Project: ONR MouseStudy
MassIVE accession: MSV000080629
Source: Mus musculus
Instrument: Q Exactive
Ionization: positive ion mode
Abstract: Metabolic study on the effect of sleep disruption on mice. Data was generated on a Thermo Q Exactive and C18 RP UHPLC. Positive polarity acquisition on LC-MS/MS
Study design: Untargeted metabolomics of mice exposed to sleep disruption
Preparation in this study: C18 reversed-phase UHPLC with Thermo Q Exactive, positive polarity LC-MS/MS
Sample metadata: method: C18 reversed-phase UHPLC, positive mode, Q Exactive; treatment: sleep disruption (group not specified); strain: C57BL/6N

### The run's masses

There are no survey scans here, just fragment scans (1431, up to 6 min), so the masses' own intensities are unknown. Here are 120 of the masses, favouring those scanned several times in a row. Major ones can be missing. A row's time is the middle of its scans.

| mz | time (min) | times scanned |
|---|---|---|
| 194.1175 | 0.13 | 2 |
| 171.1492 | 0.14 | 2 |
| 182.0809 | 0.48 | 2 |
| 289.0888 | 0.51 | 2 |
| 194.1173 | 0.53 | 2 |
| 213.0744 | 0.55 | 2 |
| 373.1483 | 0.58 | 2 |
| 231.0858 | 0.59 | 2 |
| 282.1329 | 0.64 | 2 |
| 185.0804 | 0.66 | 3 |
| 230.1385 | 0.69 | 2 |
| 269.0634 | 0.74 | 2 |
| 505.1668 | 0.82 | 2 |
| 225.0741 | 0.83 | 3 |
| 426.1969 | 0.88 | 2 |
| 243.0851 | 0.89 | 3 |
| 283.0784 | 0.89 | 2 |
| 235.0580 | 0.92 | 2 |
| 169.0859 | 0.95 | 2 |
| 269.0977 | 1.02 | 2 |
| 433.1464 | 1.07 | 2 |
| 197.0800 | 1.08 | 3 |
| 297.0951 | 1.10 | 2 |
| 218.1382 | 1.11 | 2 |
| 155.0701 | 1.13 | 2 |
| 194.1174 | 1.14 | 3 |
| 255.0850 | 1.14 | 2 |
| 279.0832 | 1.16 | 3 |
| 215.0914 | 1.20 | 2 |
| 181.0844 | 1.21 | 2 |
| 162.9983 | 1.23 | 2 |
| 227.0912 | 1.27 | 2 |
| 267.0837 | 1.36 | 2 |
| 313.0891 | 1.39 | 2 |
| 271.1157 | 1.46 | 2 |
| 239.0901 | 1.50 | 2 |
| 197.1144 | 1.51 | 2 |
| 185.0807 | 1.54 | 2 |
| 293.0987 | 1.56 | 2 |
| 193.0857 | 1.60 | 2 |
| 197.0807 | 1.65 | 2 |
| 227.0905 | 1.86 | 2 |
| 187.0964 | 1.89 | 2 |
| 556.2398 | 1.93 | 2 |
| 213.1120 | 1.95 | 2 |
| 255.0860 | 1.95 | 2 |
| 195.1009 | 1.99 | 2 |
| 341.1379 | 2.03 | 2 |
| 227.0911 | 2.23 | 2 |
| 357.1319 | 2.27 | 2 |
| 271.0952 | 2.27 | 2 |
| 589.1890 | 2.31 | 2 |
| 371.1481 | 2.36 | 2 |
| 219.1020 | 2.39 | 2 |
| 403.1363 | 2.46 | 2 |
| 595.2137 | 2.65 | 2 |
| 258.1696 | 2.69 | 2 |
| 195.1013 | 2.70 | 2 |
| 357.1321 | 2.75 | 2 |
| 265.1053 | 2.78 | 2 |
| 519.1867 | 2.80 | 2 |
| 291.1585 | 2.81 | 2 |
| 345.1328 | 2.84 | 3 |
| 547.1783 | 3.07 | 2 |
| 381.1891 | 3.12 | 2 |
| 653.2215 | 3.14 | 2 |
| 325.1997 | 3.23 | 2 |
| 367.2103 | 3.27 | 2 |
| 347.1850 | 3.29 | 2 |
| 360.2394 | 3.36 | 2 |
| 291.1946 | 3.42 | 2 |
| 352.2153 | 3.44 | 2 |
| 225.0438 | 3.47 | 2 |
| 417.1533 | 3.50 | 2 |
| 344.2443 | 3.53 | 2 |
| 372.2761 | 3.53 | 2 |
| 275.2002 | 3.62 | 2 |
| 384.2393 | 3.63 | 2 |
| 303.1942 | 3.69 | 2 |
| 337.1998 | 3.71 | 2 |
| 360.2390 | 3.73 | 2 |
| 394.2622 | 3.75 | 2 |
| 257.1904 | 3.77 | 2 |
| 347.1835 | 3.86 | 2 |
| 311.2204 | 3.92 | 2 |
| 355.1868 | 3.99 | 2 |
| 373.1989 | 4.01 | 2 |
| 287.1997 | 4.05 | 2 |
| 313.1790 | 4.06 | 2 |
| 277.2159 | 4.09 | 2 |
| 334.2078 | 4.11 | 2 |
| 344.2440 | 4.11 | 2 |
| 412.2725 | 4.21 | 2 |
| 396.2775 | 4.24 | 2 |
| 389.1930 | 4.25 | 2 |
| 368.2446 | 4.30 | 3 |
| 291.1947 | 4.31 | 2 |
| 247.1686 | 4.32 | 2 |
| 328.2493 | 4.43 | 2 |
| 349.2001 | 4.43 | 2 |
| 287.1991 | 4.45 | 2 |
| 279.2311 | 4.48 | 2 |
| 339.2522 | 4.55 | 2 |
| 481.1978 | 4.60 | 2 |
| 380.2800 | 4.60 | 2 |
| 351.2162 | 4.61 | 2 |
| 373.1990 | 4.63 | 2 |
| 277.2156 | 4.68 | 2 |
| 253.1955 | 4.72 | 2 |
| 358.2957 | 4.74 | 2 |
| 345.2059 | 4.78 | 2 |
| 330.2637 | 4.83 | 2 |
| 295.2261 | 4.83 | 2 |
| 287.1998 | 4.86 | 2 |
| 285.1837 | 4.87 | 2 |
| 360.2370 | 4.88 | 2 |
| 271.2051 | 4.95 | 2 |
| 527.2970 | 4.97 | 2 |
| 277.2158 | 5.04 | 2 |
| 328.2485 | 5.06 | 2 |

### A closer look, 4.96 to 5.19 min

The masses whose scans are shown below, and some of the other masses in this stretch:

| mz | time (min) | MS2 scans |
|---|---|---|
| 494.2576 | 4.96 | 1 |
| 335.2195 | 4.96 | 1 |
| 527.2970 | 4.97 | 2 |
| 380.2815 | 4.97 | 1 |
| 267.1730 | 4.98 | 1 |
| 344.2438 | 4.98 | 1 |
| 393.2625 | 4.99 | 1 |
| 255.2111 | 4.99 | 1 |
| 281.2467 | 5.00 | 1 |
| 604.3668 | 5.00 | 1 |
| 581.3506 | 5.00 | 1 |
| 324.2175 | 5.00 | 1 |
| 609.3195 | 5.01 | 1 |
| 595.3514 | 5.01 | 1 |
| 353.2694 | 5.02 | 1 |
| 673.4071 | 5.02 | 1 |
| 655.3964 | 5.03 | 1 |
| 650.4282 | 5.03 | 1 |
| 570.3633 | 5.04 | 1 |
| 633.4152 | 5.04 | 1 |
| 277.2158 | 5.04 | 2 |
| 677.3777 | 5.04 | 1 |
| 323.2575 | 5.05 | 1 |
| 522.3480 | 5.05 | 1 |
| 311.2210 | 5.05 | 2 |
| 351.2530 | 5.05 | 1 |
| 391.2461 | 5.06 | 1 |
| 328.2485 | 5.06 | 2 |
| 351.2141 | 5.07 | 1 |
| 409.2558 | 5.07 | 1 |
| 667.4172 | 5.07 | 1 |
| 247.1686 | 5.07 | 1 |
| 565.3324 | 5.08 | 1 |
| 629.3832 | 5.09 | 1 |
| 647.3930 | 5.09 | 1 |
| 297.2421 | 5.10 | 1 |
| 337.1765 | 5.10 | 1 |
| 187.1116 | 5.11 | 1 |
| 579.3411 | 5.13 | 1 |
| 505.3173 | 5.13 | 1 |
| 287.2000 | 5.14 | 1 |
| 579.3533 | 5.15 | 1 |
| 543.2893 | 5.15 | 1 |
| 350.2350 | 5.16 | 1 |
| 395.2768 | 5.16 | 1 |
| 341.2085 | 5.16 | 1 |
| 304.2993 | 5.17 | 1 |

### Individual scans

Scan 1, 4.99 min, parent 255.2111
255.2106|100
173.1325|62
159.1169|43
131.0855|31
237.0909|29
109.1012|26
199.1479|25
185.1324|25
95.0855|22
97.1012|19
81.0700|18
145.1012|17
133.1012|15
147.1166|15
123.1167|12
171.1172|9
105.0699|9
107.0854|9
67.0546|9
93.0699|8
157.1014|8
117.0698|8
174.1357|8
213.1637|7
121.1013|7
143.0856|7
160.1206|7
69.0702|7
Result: Ion formula C19H27+; adduct and structure open.
Possible structures for C19H28O [M+H-H2O]+ (probability): 18-Norabieta-8,11,13-trien-4-ol, CC(C)c1ccc2c(c1)CCC1C(C)(O)CCCC21C, p=10%; other, p=90%
Assigned peaks: 255.2106 C19H27+ (precursor); 213.1637 C16H21+ loss of C3H6; 199.1479 C15H19+ loss of C4H8; 185.1324 C14H17+ loss of C5H10; 173.1325 C13H17+ loss of C6H10; 171.1172 C13H15+ loss of C6H12; 159.1169 C12H15+ loss of C7H12; 157.1014 C12H13+ loss of C7H14; 147.1166 C11H15+; 145.1012 C11H13+; 143.0856 C11H11+; 133.1012 C10H13+; 131.0855 C10H11+; 123.1167 C9H15+; 121.1013 C9H13+; 117.0698 C9H9+; 109.1012 C8H13+; 107.0854 C8H11+; 105.0699 C8H9+; 97.1012 C7H13+; 95.0855 C7H11+; 93.0699 C7H9+; 81.0700 C6H9+; 69.0702 C5H9+; 67.0546 C5H7+

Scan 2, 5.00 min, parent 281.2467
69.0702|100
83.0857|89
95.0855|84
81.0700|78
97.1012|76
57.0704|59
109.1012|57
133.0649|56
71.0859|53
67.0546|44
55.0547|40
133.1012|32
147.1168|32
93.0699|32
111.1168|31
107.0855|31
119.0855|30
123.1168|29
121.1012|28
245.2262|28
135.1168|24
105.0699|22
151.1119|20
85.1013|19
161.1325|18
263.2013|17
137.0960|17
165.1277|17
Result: Ion formula C18H33O2+; adduct and structure open. Likely class: Fatty Acyls.
Assigned peaks: 245.2262 C18H29+ loss of 2 H2O; 165.1277 C11H17O+; 151.1119 C10H15O+; 147.1168 C11H15+; 137.0960 C9H13O+; 135.1168 C10H15+; 133.1012 C10H13+; 123.1168 C9H15+; 121.1012 C9H13+; 119.0855 C9H11+; 111.1168 C8H15+; 109.1012 C8H13+; 107.0855 C8H11+; 105.0699 C8H9+; 97.1012 C7H13+; 95.0855 C7H11+; 93.0699 C7H9+; 85.1013 C6H13+; 83.0857 C6H11+; 81.0700 C6H9+; 71.0859 C5H11+; 69.0702 C5H9+; 67.0546 C5H7+; 57.0704 C4H9+; 55.0547 C4H7+

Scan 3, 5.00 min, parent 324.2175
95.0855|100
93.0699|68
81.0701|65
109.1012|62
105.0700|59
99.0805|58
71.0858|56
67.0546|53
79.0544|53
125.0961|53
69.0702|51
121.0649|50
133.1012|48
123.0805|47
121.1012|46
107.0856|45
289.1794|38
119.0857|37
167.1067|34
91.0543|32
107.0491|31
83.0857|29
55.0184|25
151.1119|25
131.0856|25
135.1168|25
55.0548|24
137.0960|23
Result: Best ion formula, uncertain: C18H30NO4+. This ion alone may not settle the call.
Assigned peaks: 289.1794 C18H25O3+ loss of H2O + NH3; 167.1067 C10H15O2+; 151.1119 C10H15O+; 137.0960 C9H13O+; 135.1168 C10H15+; 133.1012 C10H13+; 131.0856 C10H11+; 125.0961 C8H13O+; 123.0805 C8H11O+; 121.1012 C9H13+; 121.0649 C8H9O+; 119.0857 C9H11+; 109.1012 C8H13+; 107.0856 C8H11+; 107.0491 C7H7O+; 105.0700 C8H9+; 99.0805 C6H11O+; 95.0855 C7H11+; 93.0699 C7H9+; 91.0543 C7H7+; 83.0857 C6H11+; 81.0701 C6H9+; 79.0544 C6H7+; 71.0858 C5H11+; 69.0702 C5H9+; 67.0546 C5H7+; 55.0548 C4H7+; 55.0184 C3H3O+

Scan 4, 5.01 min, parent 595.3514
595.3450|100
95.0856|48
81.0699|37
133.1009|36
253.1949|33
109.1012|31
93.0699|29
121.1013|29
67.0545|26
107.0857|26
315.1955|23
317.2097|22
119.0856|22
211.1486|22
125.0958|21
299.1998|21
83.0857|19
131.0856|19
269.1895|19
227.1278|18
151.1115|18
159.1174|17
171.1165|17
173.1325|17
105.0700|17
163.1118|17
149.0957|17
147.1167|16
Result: Low-mass fragments fit 173.1325 C13H17+, 171.1165 C13H15+, 159.1174 C12H15+, 147.1167 C11H15+, 133.1009 C10H13+, 131.0856 C10H11+, 121.1013 C9H13+, 119.0856 C9H11+, 109.1012 C8H13+, 107.0857 C8H11+, 105.0700 C8H9+, 95.0856 C7H11+, 93.0699 C7H9+, 83.0857 C6H11+, 81.0699 C6H9+, 67.0545 C5H7+.

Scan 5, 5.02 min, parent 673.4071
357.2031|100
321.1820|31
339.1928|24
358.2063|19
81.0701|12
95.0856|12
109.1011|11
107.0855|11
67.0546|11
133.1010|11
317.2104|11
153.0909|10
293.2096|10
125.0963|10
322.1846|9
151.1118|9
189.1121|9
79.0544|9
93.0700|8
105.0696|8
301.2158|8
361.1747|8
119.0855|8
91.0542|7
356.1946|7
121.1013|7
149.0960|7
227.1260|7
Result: Best ion formula, uncertain: C40H58NaO7+. This ion alone may not settle the call.
Assigned peaks: 357.2031 C20H30NaO4+; 339.1928 C20H28NaO3+; 321.1820 C20H26NaO2+; 301.2158 C20H29O2+; 227.1260 C10H20NaO4+; 189.1121 C9H17O4+; 153.0909 C9H13O2+; 151.1118 C10H15O+; 149.0960 C10H13O+; 133.1010 C10H13+; 125.0963 C8H13O+; 121.1013 C9H13+; 119.0855 C9H11+; 109.1011 C8H13+; 107.0855 C8H11+; 105.0696 C8H9+; 95.0856 C7H11+; 93.0700 C7H9+; 91.0542 C7H7+; 81.0701 C6H9+; 79.0544 C6H7+; 67.0546 C5H7+

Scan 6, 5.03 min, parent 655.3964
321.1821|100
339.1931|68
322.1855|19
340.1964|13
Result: Best ion formula, uncertain: C40H56NaO6+.
Assigned peaks: 339.1931 C20H28NaO3+; 321.1821 C20H26NaO2+

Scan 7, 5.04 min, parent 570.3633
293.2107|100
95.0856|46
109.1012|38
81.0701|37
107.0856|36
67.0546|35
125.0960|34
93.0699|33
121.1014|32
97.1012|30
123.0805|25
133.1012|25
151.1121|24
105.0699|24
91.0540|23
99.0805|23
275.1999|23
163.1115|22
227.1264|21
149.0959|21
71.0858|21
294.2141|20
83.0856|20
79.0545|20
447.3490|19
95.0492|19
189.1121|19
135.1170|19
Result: Best ion formula, uncertain: C30H52NO9+. This ion alone may not settle the call.
Assigned peaks: 447.3490 C28H47O4+; 293.2107 C18H29O3+; 275.1999 C18H27O2+; 189.1121 C9H17O4+; 163.1115 C11H15O+; 151.1121 C10H15O+; 149.0959 C10H13O+; 135.1170 C10H15+; 133.1012 C10H13+; 125.0960 C8H13O+; 123.0805 C8H11O+; 121.1014 C9H13+; 109.1012 C8H13+; 107.0856 C8H11+; 105.0699 C8H9+; 99.0805 C6H11O+; 97.1012 C7H13+; 95.0856 C7H11+; 95.0492 C6H7O+; 93.0699 C7H9+; 91.0540 C7H7+; 83.0856 C6H11+; 81.0701 C6H9+; 79.0545 C6H7+; 71.0858 C5H11+; 67.0546 C5H7+

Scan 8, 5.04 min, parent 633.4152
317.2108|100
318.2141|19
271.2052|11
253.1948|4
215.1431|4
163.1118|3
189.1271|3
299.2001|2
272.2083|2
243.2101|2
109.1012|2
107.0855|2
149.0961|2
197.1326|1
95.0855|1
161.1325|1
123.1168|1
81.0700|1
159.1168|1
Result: Best ion formula, uncertain: C40H57O6+.
Assigned peaks: 317.2108 C20H29O3+; 271.2052 C19H27O+; 253.1948 C19H25+

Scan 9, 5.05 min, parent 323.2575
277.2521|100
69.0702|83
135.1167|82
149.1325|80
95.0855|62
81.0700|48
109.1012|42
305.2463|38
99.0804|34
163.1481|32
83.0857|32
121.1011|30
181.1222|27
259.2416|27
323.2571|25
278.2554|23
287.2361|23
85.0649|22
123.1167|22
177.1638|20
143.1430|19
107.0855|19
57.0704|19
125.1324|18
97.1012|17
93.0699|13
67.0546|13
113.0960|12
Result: Likely formula C20H34O3 ([M+H]+, ion C20H35O3+). Likely class: Prenol lipids.
Possible structures for C20H34O3 [M+H]+ (probability): Imbricatolic Acid, C=C1CCC2C(C)(C(=O)O)CCCC2(C)C1CCC(C)CCO, p=13%; other, p=87%
Assigned peaks: 323.2571 C20H35O3+ (precursor); 305.2463 C20H33O2+ loss of H2O; 287.2361 C20H31O+ loss of 2 H2O; 277.2521 C19H33O+ loss of CH2O2; 259.2416 C19H31+ loss of CH2O2 + H2O; 181.1222 C11H17O2+; 177.1638 C13H21+; 163.1481 C12H19+; 149.1325 C11H17+; 143.1430 C9H19O+; 135.1167 C10H15+; 125.1324 C9H17+; 123.1167 C9H15+; 121.1011 C9H13+; 113.0960 C7H13O+; 109.1012 C8H13+; 107.0855 C8H11+; 99.0804 C6H11O+; 97.1012 C7H13+; 95.0855 C7H11+; 93.0699 C7H9+; 85.0649 C5H9O+; 83.0857 C6H11+; 81.0700 C6H9+; 69.0702 C5H9+; 67.0546 C5H7+; 57.0704 C4H9+

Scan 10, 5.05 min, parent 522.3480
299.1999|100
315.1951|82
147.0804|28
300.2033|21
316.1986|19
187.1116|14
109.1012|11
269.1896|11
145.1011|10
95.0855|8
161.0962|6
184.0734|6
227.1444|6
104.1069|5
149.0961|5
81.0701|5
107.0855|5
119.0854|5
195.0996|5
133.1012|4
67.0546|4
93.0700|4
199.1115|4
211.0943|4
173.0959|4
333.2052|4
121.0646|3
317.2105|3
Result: Low-mass fragments fit 145.1011 C11H13+, 109.1012 C8H13+, 104.1069 C5H14NO+, 95.0855 C7H11+.

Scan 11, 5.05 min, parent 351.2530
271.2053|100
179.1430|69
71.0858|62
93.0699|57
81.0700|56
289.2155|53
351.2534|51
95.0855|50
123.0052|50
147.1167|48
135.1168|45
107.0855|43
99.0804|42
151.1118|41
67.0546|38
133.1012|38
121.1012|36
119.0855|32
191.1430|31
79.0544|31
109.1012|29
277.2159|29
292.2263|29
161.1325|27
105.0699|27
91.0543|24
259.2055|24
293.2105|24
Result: Ion formula C21H35O4+; adduct and structure open.
Assigned peaks: 351.2534 C21H35O4+ (precursor); 293.2105 C18H29O3+ loss of C3H6O; 289.2155 C19H29O2+ loss of C2H6O2; 277.2159 C18H29O2+ loss of C3H6O2; 271.2053 C19H27O+; 259.2055 C18H27O+ loss of C3H8O3; 191.1430 C13H19O+; 179.1430 C12H19O+; 161.1325 C12H17+; 151.1118 C10H15O+; 147.1167 C11H15+; 135.1168 C10H15+; 133.1012 C10H13+; 121.1012 C9H13+; 119.0855 C9H11+; 109.1012 C8H13+; 107.0855 C8H11+; 105.0699 C8H9+; 99.0804 C6H11O+; 95.0855 C7H11+; 93.0699 C7H9+; 91.0543 C7H7+; 81.0700 C6H9+; 79.0544 C6H7+; 71.0858 C5H11+; 67.0546 C5H7+

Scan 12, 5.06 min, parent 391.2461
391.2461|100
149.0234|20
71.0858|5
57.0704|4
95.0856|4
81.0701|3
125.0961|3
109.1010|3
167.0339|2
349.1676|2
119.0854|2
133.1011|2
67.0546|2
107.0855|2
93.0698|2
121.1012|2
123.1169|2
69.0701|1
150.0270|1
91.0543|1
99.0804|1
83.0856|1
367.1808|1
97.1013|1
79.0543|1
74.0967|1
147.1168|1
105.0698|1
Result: Likely formula C21H36O5 ([M+Na]+, ion C21H36NaO5+).
Assigned peaks: 391.2461 C21H36NaO5+ (precursor); 167.0339 C8H7O4+; 149.0234 C8H5O3+; 147.1168 C11H15+; 133.1011 C10H13+; 125.0961 C8H13O+; 123.1169 C9H15+; 121.1012 C9H13+; 119.0854 C9H11+; 109.1010 C8H13+; 107.0855 C8H11+; 105.0698 C8H9+; 99.0804 C6H11O+; 97.1013 C7H13+; 95.0856 C7H11+; 93.0698 C7H9+; 91.0543 C7H7+; 83.0856 C6H11+; 81.0701 C6H9+; 79.0543 C6H7+; 71.0858 C5H11+; 69.0701 C5H9+; 67.0546 C5H7+; 57.0704 C4H9+

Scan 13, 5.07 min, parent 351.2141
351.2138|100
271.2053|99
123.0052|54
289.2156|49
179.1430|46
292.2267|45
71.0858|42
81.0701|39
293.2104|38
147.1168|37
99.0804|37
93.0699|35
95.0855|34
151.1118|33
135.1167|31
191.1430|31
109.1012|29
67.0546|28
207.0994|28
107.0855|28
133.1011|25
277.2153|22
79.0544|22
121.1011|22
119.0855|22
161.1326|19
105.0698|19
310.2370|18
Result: Precursor loses C2H2O3 to 277.2153. Low-mass fragments fit 161.1326 C12H17+, 147.1168 C11H15+, 135.1167 C10H15+, 133.1011 C10H13+, 121.1011 C9H13+, 119.0855 C9H11+, 109.1012 C8H13+, 107.0855 C8H11+, 105.0698 C8H9+, 95.0855 C7H11+, 93.0699 C7H9+, 81.0701 C6H9+, 79.0544 C6H7+, 71.0858 C5H11+, 67.0546 C5H7+.

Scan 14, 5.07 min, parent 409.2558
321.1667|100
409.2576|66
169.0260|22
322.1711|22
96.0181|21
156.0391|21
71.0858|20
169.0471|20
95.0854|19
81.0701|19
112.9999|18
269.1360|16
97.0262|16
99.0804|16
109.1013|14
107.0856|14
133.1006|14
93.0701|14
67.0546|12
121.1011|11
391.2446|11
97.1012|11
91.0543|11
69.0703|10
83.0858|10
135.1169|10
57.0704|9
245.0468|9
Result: Best ion formula, uncertain: C21H38NaO6+. This ion alone may not settle the call.
Assigned peaks: 409.2576 C21H38NaO6+ (precursor); 391.2446 C21H36NaO5+ loss of H2O; 321.1667 C16H26NaO5+ loss of C5H12O; 269.1360 C12H22NaO5+; 169.0471 C6H10NaO4+; 135.1169 C10H15+; 133.1006 C10H13+; 121.1011 C9H13+; 109.1013 C8H13+; 107.0856 C8H11+; 99.0804 C6H11O+; 97.1012 C7H13+; 97.0262 C3H6NaO2+; 95.0854 C7H11+; 93.0701 C7H9+; 91.0543 C7H7+; 83.0858 C6H11+; 81.0701 C6H9+; 71.0858 C5H11+; 69.0703 C5H9+; 67.0546 C5H7+; 57.0704 C4H9+

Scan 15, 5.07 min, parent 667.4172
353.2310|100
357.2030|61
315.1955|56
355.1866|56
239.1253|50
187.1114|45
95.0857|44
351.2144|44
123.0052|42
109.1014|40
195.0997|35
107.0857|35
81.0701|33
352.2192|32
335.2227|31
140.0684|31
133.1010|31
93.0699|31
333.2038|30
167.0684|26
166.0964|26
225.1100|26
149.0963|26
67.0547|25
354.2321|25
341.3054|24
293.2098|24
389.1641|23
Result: Tentative formulas, best first: C38H60NaO8+, score 0.24. Low-mass fragments fit 149.0963 C10H13O+, 133.1010 C10H13+, 109.1014 C8H13+, 107.0857 C8H11+, 95.0857 C7H11+, 93.0699 C7H9+, 81.0701 C6H9+, 67.0547 C5H7+.

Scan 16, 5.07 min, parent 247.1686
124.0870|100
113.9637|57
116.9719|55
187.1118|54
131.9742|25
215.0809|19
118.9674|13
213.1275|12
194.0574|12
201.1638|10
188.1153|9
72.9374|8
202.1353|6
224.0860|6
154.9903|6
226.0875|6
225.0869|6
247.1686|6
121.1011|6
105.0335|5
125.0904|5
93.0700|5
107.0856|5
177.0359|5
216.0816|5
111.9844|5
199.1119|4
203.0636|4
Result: Best ion formula, uncertain: C16H23O2+. A better scan would help confirm this.

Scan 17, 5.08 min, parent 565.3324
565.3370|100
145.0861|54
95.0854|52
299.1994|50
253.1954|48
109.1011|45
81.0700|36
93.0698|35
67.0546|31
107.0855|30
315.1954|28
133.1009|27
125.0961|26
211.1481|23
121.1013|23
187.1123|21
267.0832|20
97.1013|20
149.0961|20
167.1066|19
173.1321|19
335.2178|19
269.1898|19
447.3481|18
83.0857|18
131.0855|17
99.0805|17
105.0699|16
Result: Tentative formulas, best first: C26H49N2O11+, score 0.33; C38H45O4+, score 0.09. Low-mass fragments fit 173.1321 C13H17+, 145.0861 C7H13O3+, 133.1009 C10H13+, 131.0855 C10H11+, 121.1013 C9H13+, 109.1011 C8H13+, 107.0855 C8H11+, 105.0699 C8H9+, 99.0805 C6H11O+, 97.1013 C7H13+, 95.0854 C7H11+, 93.0698 C7H9+, 83.0857 C6H11+, 81.0700 C6H9+, 67.0546 C5H7+.

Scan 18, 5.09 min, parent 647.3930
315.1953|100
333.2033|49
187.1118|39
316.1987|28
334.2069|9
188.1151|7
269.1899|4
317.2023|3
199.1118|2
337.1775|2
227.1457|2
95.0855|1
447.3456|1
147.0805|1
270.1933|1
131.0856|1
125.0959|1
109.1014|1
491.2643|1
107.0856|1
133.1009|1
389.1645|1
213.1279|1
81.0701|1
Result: Best ion formula, uncertain: C40H55O7+. This ion alone may not settle the call.
Assigned peaks: 315.1953 C20H27O3+; 269.1899 C19H25O+; 187.1118 C13H15O+

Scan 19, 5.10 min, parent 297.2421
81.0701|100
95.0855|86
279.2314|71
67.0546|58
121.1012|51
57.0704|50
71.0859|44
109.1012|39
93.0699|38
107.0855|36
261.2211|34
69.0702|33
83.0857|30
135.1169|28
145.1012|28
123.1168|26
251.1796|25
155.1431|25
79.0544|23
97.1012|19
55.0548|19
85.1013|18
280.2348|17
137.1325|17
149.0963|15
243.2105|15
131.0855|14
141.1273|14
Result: Tentatively the lipid FA 18:1;O2 (C18H34O4, [M+H-H2O]+).
Assigned peaks: 279.2314 C18H31O2+ loss of H2O; 261.2211 C18H29O+ loss of 2 H2O; 243.2105 C18H27+ loss of 3 H2O; 155.1431 C10H19O+; 149.0963 C10H13O+; 145.1012 C11H13+; 141.1273 C9H17O+; 137.1325 C10H17+; 135.1169 C10H15+; 131.0855 C10H11+; 123.1168 C9H15+; 121.1012 C9H13+; 109.1012 C8H13+; 107.0855 C8H11+; 97.1012 C7H13+; 95.0855 C7H11+; 93.0699 C7H9+; 85.1013 C6H13+; 83.0857 C6H11+; 81.0701 C6H9+; 79.0544 C6H7+; 71.0859 C5H11+; 69.0702 C5H9+; 67.0546 C5H7+; 57.0704 C4H9+; 55.0548 C4H7+

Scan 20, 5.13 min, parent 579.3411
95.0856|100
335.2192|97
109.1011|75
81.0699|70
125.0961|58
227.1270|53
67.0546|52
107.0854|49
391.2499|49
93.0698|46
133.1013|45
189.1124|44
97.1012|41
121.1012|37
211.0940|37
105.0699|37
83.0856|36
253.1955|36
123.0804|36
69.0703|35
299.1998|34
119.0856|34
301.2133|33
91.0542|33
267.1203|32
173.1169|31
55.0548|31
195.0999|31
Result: Tentative formulas, best first: C34H47N2O6+, score 0.11. Low-mass fragments fit 133.1013 C10H13+, 121.1012 C9H13+, 119.0856 C9H11+, 109.1011 C8H13+, 107.0854 C8H11+, 105.0699 C8H9+, 97.1012 C7H13+, 95.0856 C7H11+, 93.0698 C7H9+, 91.0542 C7H7+, 83.0856 C6H11+, 81.0699 C6H9+, 69.0703 C5H9+, 67.0546 C5H7+, 55.0548 C4H7+. Often a marker: 91.0542 (benzyl or tropylium); isomers are possible.

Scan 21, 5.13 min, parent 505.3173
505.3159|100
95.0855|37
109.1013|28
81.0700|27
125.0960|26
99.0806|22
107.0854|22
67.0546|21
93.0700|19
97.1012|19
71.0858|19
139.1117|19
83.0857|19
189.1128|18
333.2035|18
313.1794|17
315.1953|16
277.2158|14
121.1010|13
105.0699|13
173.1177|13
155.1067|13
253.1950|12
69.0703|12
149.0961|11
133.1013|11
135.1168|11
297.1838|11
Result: Tentative formulas, best first: C29H45O7+, score 0.28. Low-mass fragments fit 173.1177 C9H17O3+, 135.1168 C10H15+, 133.1013 C10H13+, 121.1010 C9H13+, 109.1013 C8H13+, 107.0854 C8H11+, 105.0699 C8H9+, 99.0806 C6H11O+, 97.1012 C7H13+, 95.0855 C7H11+, 93.0700 C7H9+, 83.0857 C6H11+, 81.0700 C6H9+, 71.0858 C5H11+, 69.0703 C5H9+, 67.0546 C5H7+.

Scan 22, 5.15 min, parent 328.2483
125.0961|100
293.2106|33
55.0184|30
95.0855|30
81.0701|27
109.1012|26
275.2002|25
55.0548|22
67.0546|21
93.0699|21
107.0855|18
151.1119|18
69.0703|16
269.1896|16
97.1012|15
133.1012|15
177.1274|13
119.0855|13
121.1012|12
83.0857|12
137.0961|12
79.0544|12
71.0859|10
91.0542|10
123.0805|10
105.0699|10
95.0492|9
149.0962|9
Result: Likely formula C18H30O4 ([M+NH4]+, ion C18H34NO4+).
Assigned peaks: 293.2106 C18H29O3+ loss of H2O + NH3; 275.2002 C18H27O2+ loss of 2 H2O + NH3; 177.1274 C12H17O+; 151.1119 C10H15O+; 149.0962 C10H13O+; 137.0961 C9H13O+; 133.1012 C10H13+; 125.0961 C8H13O+; 123.0805 C8H11O+; 121.1012 C9H13+; 119.0855 C9H11+; 109.1012 C8H13+; 107.0855 C8H11+; 105.0699 C8H9+; 97.1012 C7H13+; 95.0855 C7H11+; 95.0492 C6H7O+; 93.0699 C7H9+; 91.0542 C7H7+; 83.0857 C6H11+; 81.0701 C6H9+; 79.0544 C6H7+; 71.0859 C5H11+; 69.0703 C5H9+; 67.0546 C5H7+; 55.0548 C4H7+; 55.0184 C3H3O+

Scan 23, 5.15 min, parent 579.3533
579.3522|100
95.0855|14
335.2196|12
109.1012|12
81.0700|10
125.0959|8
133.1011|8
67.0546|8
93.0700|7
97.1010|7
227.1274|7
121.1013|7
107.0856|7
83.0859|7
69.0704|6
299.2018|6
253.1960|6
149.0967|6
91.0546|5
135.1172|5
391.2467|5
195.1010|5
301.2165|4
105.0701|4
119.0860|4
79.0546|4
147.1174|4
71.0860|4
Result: Low-mass fragments fit 149.0967 C10H13O+, 147.1174 C11H15+, 135.1172 C10H15+, 133.1011 C10H13+, 121.1013 C9H13+, 119.0860 C9H11+, 109.1012 C8H13+, 107.0856 C8H11+, 105.0701 C8H9+, 97.1010 C7H13+, 95.0855 C7H11+, 93.0700 C7H9+, 91.0546 C7H7+, 83.0859 C6H11+, 81.0700 C6H9+, 79.0546 C6H7+, 71.0860 C5H11+, 69.0704 C5H9+, 67.0546 C5H7+. Often a marker: 91.0546 (benzyl or tropylium); isomers are possible.

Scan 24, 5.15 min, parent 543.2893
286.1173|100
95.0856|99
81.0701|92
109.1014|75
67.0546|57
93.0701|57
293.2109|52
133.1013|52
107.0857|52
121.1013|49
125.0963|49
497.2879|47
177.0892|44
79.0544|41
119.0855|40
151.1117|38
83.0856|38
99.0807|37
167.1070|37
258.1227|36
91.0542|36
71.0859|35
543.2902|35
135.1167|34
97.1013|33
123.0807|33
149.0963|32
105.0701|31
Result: Tentative formulas, best first: C26H43N2O10+, score 0.17. Low-mass fragments fit 149.0963 C10H13O+, 135.1167 C10H15+, 133.1013 C10H13+, 125.0963 C8H13O+, 123.0807 C8H11O+, 121.1013 C9H13+, 119.0855 C9H11+, 109.1014 C8H13+, 107.0857 C8H11+, 105.0701 C8H9+, 99.0807 C6H11O+, 97.1013 C7H13+, 95.0856 C7H11+, 93.0701 C7H9+, 91.0542 C7H7+, 83.0856 C6H11+, 81.0701 C6H9+, 79.0544 C6H7+, 71.0859 C5H11+, 67.0546 C5H7+. Often a marker: 91.0542 (benzyl or tropylium); isomers are possible.

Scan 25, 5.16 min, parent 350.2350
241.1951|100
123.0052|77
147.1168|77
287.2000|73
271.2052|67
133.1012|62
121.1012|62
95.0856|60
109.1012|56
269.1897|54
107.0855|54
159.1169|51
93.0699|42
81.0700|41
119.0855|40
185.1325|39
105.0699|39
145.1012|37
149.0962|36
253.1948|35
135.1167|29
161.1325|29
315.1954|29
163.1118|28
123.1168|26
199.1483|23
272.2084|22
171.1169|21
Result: Low-mass fragments fit 171.1169 C13H15+, 161.1325 C12H17+, 159.1169 C12H15+, 149.0962 C10H13O+, 147.1168 C11H15+, 145.1012 C11H13+, 135.1167 C10H15+, 133.1012 C10H13+, 123.1168 C9H15+, 121.1012 C9H13+, 119.0855 C9H11+, 109.1012 C8H13+, 107.0855 C8H11+, 105.0699 C8H9+, 95.0856 C7H11+, 93.0699 C7H9+, 81.0700 C6H9+.

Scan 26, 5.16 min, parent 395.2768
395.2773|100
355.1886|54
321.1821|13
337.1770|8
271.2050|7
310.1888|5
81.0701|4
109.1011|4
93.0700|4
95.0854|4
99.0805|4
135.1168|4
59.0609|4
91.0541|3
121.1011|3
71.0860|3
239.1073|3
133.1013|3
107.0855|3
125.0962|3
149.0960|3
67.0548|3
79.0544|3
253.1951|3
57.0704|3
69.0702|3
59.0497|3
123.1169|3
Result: Best ion formula, uncertain: C21H40NaO5+. A better scan would help confirm this.

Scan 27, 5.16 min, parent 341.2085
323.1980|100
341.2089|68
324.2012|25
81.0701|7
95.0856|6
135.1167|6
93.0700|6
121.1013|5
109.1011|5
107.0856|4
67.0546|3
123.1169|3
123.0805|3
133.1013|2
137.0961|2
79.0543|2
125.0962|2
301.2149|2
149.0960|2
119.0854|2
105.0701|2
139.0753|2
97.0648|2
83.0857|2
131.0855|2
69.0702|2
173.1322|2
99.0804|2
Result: Likely formula C20H30O3 ([M+Na]+, ion C20H30NaO3+). A better scan would help confirm this.
Possible structures for C20H30O3 [M+Na]+ (probability): 12-Hydroxyabietic acid, CC(C)C1=CC2=CCC3C(C)(C(=O)O)CCCC3(C)C2CC1O, p=5%; (Ent-7alpha)-7-Hydroxy-8(14),15-pimaradien-19-oic acid, C=CC1(C)C=C2C(O)CC3C(C)(C(=O)O)CCCC3(C)C2CC1, p=5%; other, p=90%
Assigned peaks: 341.2089 C20H30NaO3+ (precursor); 323.1980 C20H28NaO2+ loss of H2O; 135.1167 C10H15+; 121.1013 C9H13+; 109.1011 C8H13+; 95.0856 C7H11+; 93.0700 C7H9+; 81.0701 C6H9+

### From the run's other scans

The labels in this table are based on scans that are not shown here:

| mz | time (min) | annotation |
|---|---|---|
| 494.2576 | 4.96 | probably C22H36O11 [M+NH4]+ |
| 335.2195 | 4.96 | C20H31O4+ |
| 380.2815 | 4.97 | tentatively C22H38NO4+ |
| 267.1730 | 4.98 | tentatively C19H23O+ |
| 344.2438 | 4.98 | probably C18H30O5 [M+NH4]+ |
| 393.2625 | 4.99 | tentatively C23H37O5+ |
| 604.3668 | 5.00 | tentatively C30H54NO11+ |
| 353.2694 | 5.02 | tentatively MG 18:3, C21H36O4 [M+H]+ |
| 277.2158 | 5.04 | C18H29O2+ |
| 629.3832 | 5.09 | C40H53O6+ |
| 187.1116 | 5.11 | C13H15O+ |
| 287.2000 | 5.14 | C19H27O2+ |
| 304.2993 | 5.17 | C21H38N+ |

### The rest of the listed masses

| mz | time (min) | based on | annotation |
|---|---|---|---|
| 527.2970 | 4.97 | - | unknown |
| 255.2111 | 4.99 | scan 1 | C19H27+ |
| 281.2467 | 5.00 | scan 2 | C18H33O2+ |
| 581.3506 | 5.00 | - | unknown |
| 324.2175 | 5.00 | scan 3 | tentatively C18H30NO4+ |
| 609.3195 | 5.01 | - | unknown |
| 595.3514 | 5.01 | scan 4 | unknown |
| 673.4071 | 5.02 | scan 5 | tentatively C40H58NaO7+ |
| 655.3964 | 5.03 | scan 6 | tentatively C40H56NaO6+ |
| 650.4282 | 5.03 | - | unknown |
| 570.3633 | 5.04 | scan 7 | tentatively C30H52NO9+ |
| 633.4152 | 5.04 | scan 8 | tentatively C40H57O6+ |
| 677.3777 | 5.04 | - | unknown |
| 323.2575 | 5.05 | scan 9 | probably C20H34O3 [M+H]+ |
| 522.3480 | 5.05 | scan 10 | unknown |
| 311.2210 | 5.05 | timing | probably [M+H]+ of the molecule that gives 328.2485 (C18H30O4) |
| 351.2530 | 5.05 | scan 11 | C21H35O4+ |
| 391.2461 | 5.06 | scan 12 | probably C21H36O5 [M+Na]+ |
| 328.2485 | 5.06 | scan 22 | probably C18H30O4 [M+NH4]+ |
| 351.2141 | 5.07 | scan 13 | unknown |
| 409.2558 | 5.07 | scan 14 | tentatively C21H38NaO6+ |
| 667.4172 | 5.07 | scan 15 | unknown |
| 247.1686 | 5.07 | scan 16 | tentatively C16H23O2+ |
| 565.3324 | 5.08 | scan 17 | unknown |
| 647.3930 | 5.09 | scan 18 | tentatively C40H55O7+ |
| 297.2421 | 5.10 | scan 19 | tentatively FA 18:1;O2, C18H34O4 [M+H-H2O]+ |
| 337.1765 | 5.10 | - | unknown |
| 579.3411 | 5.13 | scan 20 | unknown |
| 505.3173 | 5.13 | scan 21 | unknown |
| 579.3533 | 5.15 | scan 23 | unknown |
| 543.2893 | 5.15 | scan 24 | unknown |
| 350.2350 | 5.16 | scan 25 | unknown |
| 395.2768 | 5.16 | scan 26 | tentatively C21H40NaO5+ |
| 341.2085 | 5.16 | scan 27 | probably C20H30O3 [M+Na]+ |

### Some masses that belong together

- At 5.06 min, 2 masses probably come from one molecule, C18H30O4: 328.2485 [M+NH4]+ and 311.2210 [M+H]+.